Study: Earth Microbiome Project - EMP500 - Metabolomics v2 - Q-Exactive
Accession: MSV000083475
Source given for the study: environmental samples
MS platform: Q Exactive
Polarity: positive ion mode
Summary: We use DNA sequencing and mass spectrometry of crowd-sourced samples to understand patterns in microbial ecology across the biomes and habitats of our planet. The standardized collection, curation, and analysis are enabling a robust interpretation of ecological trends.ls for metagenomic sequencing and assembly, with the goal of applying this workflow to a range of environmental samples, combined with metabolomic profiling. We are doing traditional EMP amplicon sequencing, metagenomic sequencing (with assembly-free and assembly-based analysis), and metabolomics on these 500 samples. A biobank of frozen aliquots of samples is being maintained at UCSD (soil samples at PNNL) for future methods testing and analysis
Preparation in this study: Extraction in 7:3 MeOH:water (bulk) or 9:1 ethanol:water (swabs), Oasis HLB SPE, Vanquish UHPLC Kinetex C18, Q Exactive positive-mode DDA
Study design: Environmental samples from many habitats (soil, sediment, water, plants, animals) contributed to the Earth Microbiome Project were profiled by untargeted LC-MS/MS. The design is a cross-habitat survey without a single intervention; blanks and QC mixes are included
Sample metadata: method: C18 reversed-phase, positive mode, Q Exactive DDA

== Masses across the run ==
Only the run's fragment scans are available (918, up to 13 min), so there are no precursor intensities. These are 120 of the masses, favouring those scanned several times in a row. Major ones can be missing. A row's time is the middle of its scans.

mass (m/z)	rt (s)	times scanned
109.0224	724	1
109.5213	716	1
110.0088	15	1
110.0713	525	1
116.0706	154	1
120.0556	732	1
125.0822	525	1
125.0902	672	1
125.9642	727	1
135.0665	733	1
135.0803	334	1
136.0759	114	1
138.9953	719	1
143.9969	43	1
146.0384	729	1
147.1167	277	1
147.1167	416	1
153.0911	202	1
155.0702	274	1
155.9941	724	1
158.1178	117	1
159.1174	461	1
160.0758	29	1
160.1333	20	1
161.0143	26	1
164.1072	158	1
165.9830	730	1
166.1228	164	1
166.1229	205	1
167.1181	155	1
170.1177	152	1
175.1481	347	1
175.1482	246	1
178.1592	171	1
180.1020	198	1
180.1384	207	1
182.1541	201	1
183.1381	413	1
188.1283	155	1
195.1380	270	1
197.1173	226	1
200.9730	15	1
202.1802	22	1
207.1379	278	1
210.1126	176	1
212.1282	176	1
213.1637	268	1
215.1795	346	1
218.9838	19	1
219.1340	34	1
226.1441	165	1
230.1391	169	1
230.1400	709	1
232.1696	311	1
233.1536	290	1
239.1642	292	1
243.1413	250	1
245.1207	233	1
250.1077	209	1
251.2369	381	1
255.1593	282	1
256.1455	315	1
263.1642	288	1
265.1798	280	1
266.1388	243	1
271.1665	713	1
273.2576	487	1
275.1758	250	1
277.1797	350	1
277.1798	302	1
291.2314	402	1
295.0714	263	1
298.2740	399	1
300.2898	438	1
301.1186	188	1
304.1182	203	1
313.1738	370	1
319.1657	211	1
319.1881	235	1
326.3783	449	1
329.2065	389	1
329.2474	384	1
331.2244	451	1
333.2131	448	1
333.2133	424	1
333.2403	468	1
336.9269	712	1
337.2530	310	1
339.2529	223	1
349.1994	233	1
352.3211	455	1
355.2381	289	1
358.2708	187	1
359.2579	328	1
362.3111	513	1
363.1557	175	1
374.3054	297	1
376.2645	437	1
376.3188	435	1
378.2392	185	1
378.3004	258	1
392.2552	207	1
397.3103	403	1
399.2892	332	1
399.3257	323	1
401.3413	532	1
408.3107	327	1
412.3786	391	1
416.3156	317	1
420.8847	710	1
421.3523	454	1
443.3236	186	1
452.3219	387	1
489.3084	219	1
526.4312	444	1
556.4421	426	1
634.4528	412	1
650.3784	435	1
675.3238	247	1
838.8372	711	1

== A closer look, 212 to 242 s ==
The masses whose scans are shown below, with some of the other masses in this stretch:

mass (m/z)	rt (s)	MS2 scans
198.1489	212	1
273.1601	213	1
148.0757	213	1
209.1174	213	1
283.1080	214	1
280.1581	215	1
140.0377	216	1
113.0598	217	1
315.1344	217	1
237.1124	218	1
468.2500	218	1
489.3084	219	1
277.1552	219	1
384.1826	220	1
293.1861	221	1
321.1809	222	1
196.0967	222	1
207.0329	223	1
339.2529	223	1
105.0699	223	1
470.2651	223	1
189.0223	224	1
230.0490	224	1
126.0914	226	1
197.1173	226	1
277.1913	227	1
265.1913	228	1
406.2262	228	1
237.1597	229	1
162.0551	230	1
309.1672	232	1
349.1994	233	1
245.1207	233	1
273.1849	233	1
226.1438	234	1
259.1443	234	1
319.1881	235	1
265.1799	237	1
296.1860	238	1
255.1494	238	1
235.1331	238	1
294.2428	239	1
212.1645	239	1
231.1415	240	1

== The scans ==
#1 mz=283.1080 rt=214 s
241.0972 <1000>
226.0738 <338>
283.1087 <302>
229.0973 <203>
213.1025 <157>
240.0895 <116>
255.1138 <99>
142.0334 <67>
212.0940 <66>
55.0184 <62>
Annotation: Best ion formula, uncertain: C16H15N2O3+. This ion alone may not settle the call. Confidence 0.68.
Peak assignments:
  55.0184 C3H3O+
  213.1025 C13H13N2O+
  226.0738 C13H10N2O2+•
  229.0973 C13H13N2O2+
  240.0895 C14H12N2O2+•
  241.0972 C14H13N2O2+
  255.1138 C15H15N2O2+
  283.1087 C16H15N2O3+ (precursor)

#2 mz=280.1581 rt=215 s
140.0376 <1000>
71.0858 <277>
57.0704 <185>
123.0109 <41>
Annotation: Ion C12H26NO4S+, likely [M+H]+ of C12H25NO4S; structure open. Confidence 0.85.
Chance of each structure for C12H25NO4S [M+H]+:
  2-[methyl(nonanoyl)amino]ethanesulfonic acid, CCCCCCCCC(=O)N(C)CCS(=O)(=O)O (0.25)
  3-(nonanoylamino)propane-1-sulfonic acid, CCCCCCCCC(=O)NCCCS(=O)(=O)O (0.08)
  other (0.67)
Peak assignments:
  57.0704 C4H9+
  71.0858 C5H11+
  123.0109 C3H7O3S+
  140.0376 C3H10NO3S+

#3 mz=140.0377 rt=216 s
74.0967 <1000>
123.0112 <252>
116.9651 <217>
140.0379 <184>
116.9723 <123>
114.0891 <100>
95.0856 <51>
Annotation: Best ion formula, uncertain: C3H10NO3S+.

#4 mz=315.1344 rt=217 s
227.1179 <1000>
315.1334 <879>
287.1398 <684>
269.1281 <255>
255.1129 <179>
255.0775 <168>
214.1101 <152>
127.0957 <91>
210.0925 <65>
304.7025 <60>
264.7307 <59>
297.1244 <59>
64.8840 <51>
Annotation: Ion C17H19N2O4+, likely [M+H]+ of C17H18N2O4; structure open. Confidence 0.89.
Chance of each structure for C17H18N2O4 [M+H]+:
  C=CC1=C(C)C(=O)NC1=Cc1[nH]c(C=O)c(CCC(=O)O)c1C (0.28)
  C=CC1=C(C)C(=Cc2[nH]c(C=O)c(CCC(=O)O)c2C)NC1=O (0.06)
  other (0.66)
Peak assignments:
  214.1101 C13H14N2O+•
  227.1179 C14H15N2O+
  255.0775 C14H11N2O3+
  255.1129 C15H15N2O2+
  269.1281 C16H17N2O2+
  287.1398 C16H19N2O3+
  297.1244 C17H17N2O3+
  315.1334 C17H19N2O4+ (precursor)

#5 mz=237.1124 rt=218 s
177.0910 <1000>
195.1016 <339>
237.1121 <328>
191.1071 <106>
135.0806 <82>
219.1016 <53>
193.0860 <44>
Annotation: Ion C13H17O4+, likely [M+H]+ of C13H16O4; structure open. Confidence 0.79.
Peak assignments:
  135.0806 C9H11O+
  177.0910 C11H13O2+
  191.1071 C12H15O2+
  193.0860 C11H13O3+
  195.1016 C11H15O3+
  219.1016 C13H15O3+
  237.1121 C13H17O4+ (precursor)

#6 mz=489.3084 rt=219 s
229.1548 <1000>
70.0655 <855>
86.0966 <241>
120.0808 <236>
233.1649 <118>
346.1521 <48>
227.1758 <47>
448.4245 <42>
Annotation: Ion C26H41N4O5+, likely [M+H]+ of C26H40N4O5; structure open. Confidence 0.90.
Peak assignments:
  70.0655 C4H8N+
  86.0966 C5H12N+
  120.0808 C8H10N+
  227.1758 C12H23N2O2+
  229.1548 C11H21N2O3+
  233.1649 C14H21N2O+

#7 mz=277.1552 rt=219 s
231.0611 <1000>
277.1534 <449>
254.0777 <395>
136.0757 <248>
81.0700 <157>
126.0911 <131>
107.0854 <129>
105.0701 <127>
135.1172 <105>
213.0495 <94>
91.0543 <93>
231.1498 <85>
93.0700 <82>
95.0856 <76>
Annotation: Best ion formula, uncertain: C15H21N2O3+. A better scan would help confirm this. Some main peaks are unassigned, so the spectrum may be mixed.

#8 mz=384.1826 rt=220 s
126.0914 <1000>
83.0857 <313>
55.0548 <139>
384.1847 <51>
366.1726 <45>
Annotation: Low-mass fragments fit 126.0914 C7H12NO+, 83.0857 C6H11+, 55.0548 C4H7+. Tentative formulas, best first: C22H27ClN3O+, score 0.15. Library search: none.

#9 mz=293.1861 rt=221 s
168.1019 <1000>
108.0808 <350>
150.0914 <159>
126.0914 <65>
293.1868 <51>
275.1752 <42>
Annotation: Ion formula C16H25N2O3+; adduct and structure open. Confidence 0.98.
Peak assignments:
  108.0808 C7H10N+
  126.0914 C7H12NO+
  150.0914 C9H12NO+
  168.1019 C9H14NO2+
  275.1752 C16H23N2O2+
  293.1868 C16H25N2O3+ (precursor)

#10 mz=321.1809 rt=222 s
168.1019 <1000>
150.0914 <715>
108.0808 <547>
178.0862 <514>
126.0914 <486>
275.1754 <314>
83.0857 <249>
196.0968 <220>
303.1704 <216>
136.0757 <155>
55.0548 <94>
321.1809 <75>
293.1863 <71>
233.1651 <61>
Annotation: Ion C17H25N2O4+, likely [M+H]+ of C17H24N2O4; structure open. Confidence 0.92.
Peak assignments:
  55.0548 C4H7+
  83.0857 C6H11+
  108.0808 C7H10N+
  126.0914 C7H12NO+
  136.0757 C8H10NO+
  150.0914 C9H12NO+
  168.1019 C9H14NO2+
  178.0862 C10H12NO2+
  196.0968 C10H14NO3+
  233.1651 C14H21N2O+
  275.1754 C16H23N2O2+
  293.1863 C16H25N2O3+
  303.1704 C17H23N2O3+
  321.1809 C17H25N2O4+ (precursor)

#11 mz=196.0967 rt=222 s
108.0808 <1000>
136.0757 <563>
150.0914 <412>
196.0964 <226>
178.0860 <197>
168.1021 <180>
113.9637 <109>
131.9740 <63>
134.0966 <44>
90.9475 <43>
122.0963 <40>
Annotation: Ion formula C10H14NO3+; adduct and structure open. Confidence 1.00.
Peak assignments:
  108.0808 C7H10N+
  122.0963 C8H12N+
  134.0966 C9H12N+
  136.0757 C8H10NO+
  150.0914 C9H12NO+
  168.1021 C9H14NO2+
  178.0860 C10H12NO2+
  196.0964 C10H14NO3+ (precursor)

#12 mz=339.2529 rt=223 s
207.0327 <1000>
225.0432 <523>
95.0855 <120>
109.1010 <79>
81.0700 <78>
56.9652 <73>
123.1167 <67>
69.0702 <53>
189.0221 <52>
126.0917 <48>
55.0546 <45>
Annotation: Best ion formula, uncertain: C20H35O4+. Some main peaks are unassigned, so the spectrum may be mixed.

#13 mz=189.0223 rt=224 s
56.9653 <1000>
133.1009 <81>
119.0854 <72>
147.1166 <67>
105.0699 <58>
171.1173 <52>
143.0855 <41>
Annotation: No formula scored well. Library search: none.

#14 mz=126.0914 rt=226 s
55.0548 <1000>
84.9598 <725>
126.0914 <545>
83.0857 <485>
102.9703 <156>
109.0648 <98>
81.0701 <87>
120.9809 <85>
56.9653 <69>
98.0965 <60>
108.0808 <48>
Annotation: Ion formula C7H12NO+; adduct and structure open. Confidence 1.00.
Peak assignments:
  55.0548 C4H7+
  81.0701 C6H9+
  83.0857 C6H11+
  98.0965 C6H12N+
  108.0808 C7H10N+
  109.0648 C7H9O+
  126.0914 C7H12NO+ (precursor)

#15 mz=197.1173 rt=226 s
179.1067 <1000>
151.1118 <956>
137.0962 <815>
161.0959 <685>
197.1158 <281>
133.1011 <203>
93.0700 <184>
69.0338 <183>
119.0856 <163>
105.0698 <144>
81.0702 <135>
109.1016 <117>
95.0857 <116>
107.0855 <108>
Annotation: Ion C11H17O3+, likely [M+H]+ of C11H16O3; structure open. Confidence 0.72.
Peak assignments:
  69.0338 C4H5O+
  81.0702 C6H9+
  93.0700 C7H9+
  95.0857 C7H11+
  105.0698 C8H9+
  107.0855 C8H11+
  109.1016 C8H13+
  119.0856 C9H11+
  133.1011 C10H13+
  137.0962 C9H13O+
  151.1118 C10H15O+
  161.0959 C11H13O+
  179.1067 C11H15O2+
  197.1158 C11H17O3+ (precursor)

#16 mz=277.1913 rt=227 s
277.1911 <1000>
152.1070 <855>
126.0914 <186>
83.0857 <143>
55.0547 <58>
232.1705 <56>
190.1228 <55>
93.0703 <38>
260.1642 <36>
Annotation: Best ion formula, uncertain: C16H25N2O2+. Confidence 0.51.
Peak assignments:
  55.0547 C4H7+
  83.0857 C6H11+
  93.0703 C7H9+
  126.0914 C7H12NO+
  152.1070 C9H14NO+
  190.1228 C12H16NO+
  232.1705 C15H22NO+
  260.1642 C16H22NO2+
  277.1911 C16H25N2O2+ (precursor)

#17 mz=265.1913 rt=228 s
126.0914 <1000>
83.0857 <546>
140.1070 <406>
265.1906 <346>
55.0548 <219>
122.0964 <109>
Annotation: Best ion formula, uncertain: C15H25N2O2+. This ion alone may not settle the call. Confidence 0.55.
Peak assignments:
  55.0548 C4H7+
  83.0857 C6H11+
  122.0964 C8H12N+
  126.0914 C7H12NO+
  140.1070 C8H14NO+
  265.1906 C15H25N2O2+ (precursor)

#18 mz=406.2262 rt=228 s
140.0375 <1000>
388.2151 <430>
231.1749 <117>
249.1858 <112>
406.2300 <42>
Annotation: Best ion formula, uncertain: C19H36NO6S+. Confidence 0.65.
Peak assignments:
  140.0375 C3H10NO3S+
  231.1749 C16H23O+
  249.1858 C16H25O2+
  388.2151 C19H34NO5S+
  406.2300 C19H36NO6S+ (precursor)

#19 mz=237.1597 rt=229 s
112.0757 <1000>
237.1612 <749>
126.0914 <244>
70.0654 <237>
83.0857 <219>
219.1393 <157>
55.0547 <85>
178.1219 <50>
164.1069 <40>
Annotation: Ion formula C13H21N2O2+; adduct and structure open. Confidence 0.99.
Peak assignments:
  55.0547 C4H7+
  70.0654 C4H8N+
  83.0857 C6H11+
  112.0757 C6H10NO+
  126.0914 C7H12NO+
  164.1069 C10H14NO+
  178.1219 C11H16NO+
  237.1612 C13H21N2O2+ (precursor)

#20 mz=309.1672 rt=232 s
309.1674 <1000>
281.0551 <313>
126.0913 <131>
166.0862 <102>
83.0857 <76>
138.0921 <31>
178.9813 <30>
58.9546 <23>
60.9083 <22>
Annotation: Best ion formula, uncertain: C15H26NaO5+. A better scan would help confirm this.

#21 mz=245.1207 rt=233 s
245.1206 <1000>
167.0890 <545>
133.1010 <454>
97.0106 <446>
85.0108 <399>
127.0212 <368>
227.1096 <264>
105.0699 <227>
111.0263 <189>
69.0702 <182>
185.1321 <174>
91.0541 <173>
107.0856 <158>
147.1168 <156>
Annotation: Precursor ion composition C12H21O3S+; no structure assigned.
Peak assignments:
  69.0702 C5H9+
  85.0108 C4H5S+
  91.0541 C7H7+
  97.0106 C5H5S+
  105.0699 C8H9+
  107.0856 C8H11+
  111.0263 C6H7S+
  127.0212 C6H7OS+
  133.1010 C10H13+
  147.1168 C11H15+
  167.0890 C10H15S+
  227.1096 C12H19O2S+
  245.1206 C12H21O3S+ (precursor)

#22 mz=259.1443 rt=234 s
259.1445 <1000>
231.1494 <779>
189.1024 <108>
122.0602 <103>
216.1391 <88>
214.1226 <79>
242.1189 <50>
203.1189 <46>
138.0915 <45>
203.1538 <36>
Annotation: Ion formula C15H19N2O2+; adduct and structure open. Confidence 1.00.
Peak assignments:
  122.0602 C7H8NO+
  138.0915 C8H12NO+
  189.1024 C11H13N2O+
  203.1189 C12H15N2O+
  203.1538 C13H19N2+
  214.1226 C14H16NO+
  216.1391 C14H18NO+
  231.1494 C14H19N2O+
  259.1445 C15H19N2O2+ (precursor)

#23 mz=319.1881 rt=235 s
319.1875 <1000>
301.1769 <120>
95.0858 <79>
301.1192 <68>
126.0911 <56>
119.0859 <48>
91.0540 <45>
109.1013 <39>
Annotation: Best ion formula, uncertain: C17H28NaO4+. This ion alone may not settle the call. Confidence 0.75.
Peak assignments:
  91.0540 C7H7+
  95.0858 C7H11+
  109.1013 C8H13+
  119.0859 C9H11+
  301.1769 C17H26NaO3+
  319.1875 C17H28NaO4+ (precursor)

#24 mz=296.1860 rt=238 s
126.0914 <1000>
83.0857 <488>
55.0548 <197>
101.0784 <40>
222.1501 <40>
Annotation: Ion formula C16H26NO4+; adduct and structure open. Confidence 0.90.
Peak assignments:
  55.0548 C4H7+
  83.0857 C6H11+
  126.0914 C7H12NO+

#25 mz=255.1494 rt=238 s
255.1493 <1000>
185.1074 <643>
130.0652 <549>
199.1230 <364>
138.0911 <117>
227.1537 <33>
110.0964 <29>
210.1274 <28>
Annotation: Ion formula C16H19N2O+; adduct and structure open. Confidence 0.99.
Peak assignments:
  110.0964 C7H12N+
  130.0652 C9H8N+
  138.0911 C8H12NO+
  185.1074 C12H13N2+
  199.1230 C13H15N2+
  210.1274 C15H16N+
  227.1537 C15H19N2+
  255.1493 C16H19N2O+ (precursor)

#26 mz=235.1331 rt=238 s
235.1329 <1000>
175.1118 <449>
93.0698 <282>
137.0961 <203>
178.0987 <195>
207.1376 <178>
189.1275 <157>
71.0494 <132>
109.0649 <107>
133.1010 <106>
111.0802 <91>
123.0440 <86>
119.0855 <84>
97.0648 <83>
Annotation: Ion formula C14H19O3+; adduct and structure open. Confidence 0.99.
Peak assignments:
  71.0494 C4H7O+
  93.0698 C7H9+
  97.0648 C6H9O+
  109.0649 C7H9O+
  111.0802 C7H11O+
  119.0855 C9H11+
  123.0440 C7H7O2+
  133.1010 C10H13+
  137.0961 C9H13O+
  175.1118 C12H15O+
  178.0987 C11H14O2+•
  189.1275 C13H17O+
  207.1376 C13H19O2+
  235.1329 C14H19O3+ (precursor)

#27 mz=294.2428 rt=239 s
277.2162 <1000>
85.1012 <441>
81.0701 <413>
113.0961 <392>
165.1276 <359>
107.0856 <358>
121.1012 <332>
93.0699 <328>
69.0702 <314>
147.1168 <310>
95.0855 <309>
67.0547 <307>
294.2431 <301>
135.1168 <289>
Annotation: Ion formula C18H32NO2+; adduct and structure open. Confidence 1.00.
Peak assignments:
  67.0547 C5H7+
  69.0702 C5H9+
  81.0701 C6H9+
  85.1012 C6H13+
  93.0699 C7H9+
  95.0855 C7H11+
  107.0856 C8H11+
  113.0961 C7H13O+
  121.1012 C9H13+
  135.1168 C10H15+
  147.1168 C11H15+
  165.1276 C11H17O+
  277.2162 C18H29O2+
  294.2431 C18H32NO2+ (precursor)

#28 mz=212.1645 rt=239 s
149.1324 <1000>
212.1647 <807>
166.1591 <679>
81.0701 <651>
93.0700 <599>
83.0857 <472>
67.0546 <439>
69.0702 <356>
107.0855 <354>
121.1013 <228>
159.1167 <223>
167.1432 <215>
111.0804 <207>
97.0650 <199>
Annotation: Level 3: related to the [M+H-H2O]+ ion of Dodecanedioic acid, O=C(O)CCCCCCCCCCC(=O)O, with +HN -O (-0.9840 Da). That gives C12H22NO2+. Suggests O replaced by NH (such as acid to amide). The formula is firmer than the structure.
Peak assignments:
  67.0546 C5H7+
  69.0702 C5H9+
  81.0701 C6H9+
  83.0857 C6H11+
  93.0700 C7H9+
  97.0650 C6H9O+
  107.0855 C8H11+
  111.0804 C7H11O+
  121.1013 C9H13+
  149.1324 C11H17+
  159.1167 C12H15+
  166.1591 C11H20N+
  167.1432 C11H19O+
  212.1647 C12H22NO2+ (precursor)

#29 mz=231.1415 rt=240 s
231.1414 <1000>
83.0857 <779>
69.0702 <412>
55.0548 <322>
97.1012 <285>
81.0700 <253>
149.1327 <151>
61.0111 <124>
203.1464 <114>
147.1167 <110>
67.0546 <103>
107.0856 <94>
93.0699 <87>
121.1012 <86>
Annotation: Ion formula C12H23O2S+; adduct and structure open. Confidence 1.00.
Peak assignments:
  55.0548 C4H7+
  61.0111 C2H5S+
  67.0546 C5H7+
  69.0702 C5H9+
  81.0700 C6H9+
  83.0857 C6H11+
  93.0699 C7H9+
  97.1012 C7H13+
  107.0856 C8H11+
  121.1012 C9H13+
  147.1167 C11H15+
  149.1327 C11H17+
  203.1464 C11H23OS+
  231.1414 C12H23O2S+ (precursor)

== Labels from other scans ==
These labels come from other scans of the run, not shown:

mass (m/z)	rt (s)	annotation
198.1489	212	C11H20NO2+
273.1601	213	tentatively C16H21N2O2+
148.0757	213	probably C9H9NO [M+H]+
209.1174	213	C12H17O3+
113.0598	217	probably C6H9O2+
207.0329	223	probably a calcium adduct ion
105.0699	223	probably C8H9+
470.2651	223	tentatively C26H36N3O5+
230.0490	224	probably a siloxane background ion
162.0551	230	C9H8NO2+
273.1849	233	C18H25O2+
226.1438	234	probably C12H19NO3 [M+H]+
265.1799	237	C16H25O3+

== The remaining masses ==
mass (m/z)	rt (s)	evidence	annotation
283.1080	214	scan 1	tentatively C16H15N2O3+
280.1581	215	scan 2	probably C12H25NO4S [M+H]+
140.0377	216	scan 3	tentatively C3H10NO3S+
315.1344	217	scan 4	probably C17H18N2O4 [M+H]+
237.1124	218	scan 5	probably C13H16O4 [M+H]+
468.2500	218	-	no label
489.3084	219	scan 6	probably C26H40N4O5 [M+H]+
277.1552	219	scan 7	tentatively C15H21N2O3+ (the spectrum may be mixed)
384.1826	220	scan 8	no label
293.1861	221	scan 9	C16H25N2O3+
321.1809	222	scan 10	probably C17H24N2O4 [M+H]+
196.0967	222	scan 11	C10H14NO3+
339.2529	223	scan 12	tentatively C20H35O4+ (the spectrum may be mixed)
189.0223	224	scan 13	no label
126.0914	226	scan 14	C7H12NO+
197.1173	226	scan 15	probably C11H16O3 [M+H]+
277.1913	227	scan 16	tentatively C16H25N2O2+
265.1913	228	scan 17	tentatively C15H25N2O2+
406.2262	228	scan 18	tentatively C19H36NO6S+
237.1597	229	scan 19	C13H21N2O2+
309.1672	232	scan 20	tentatively C15H26NaO5+
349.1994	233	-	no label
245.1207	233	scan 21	C12H21O3S+
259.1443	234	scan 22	C15H19N2O2+
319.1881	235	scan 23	tentatively C17H28NaO4+
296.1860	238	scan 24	C16H26NO4+
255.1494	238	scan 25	C16H19N2O+
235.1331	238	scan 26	C14H19O3+
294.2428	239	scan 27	C18H32NO2+
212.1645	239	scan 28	C12H22NO2+
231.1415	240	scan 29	C12H23O2S+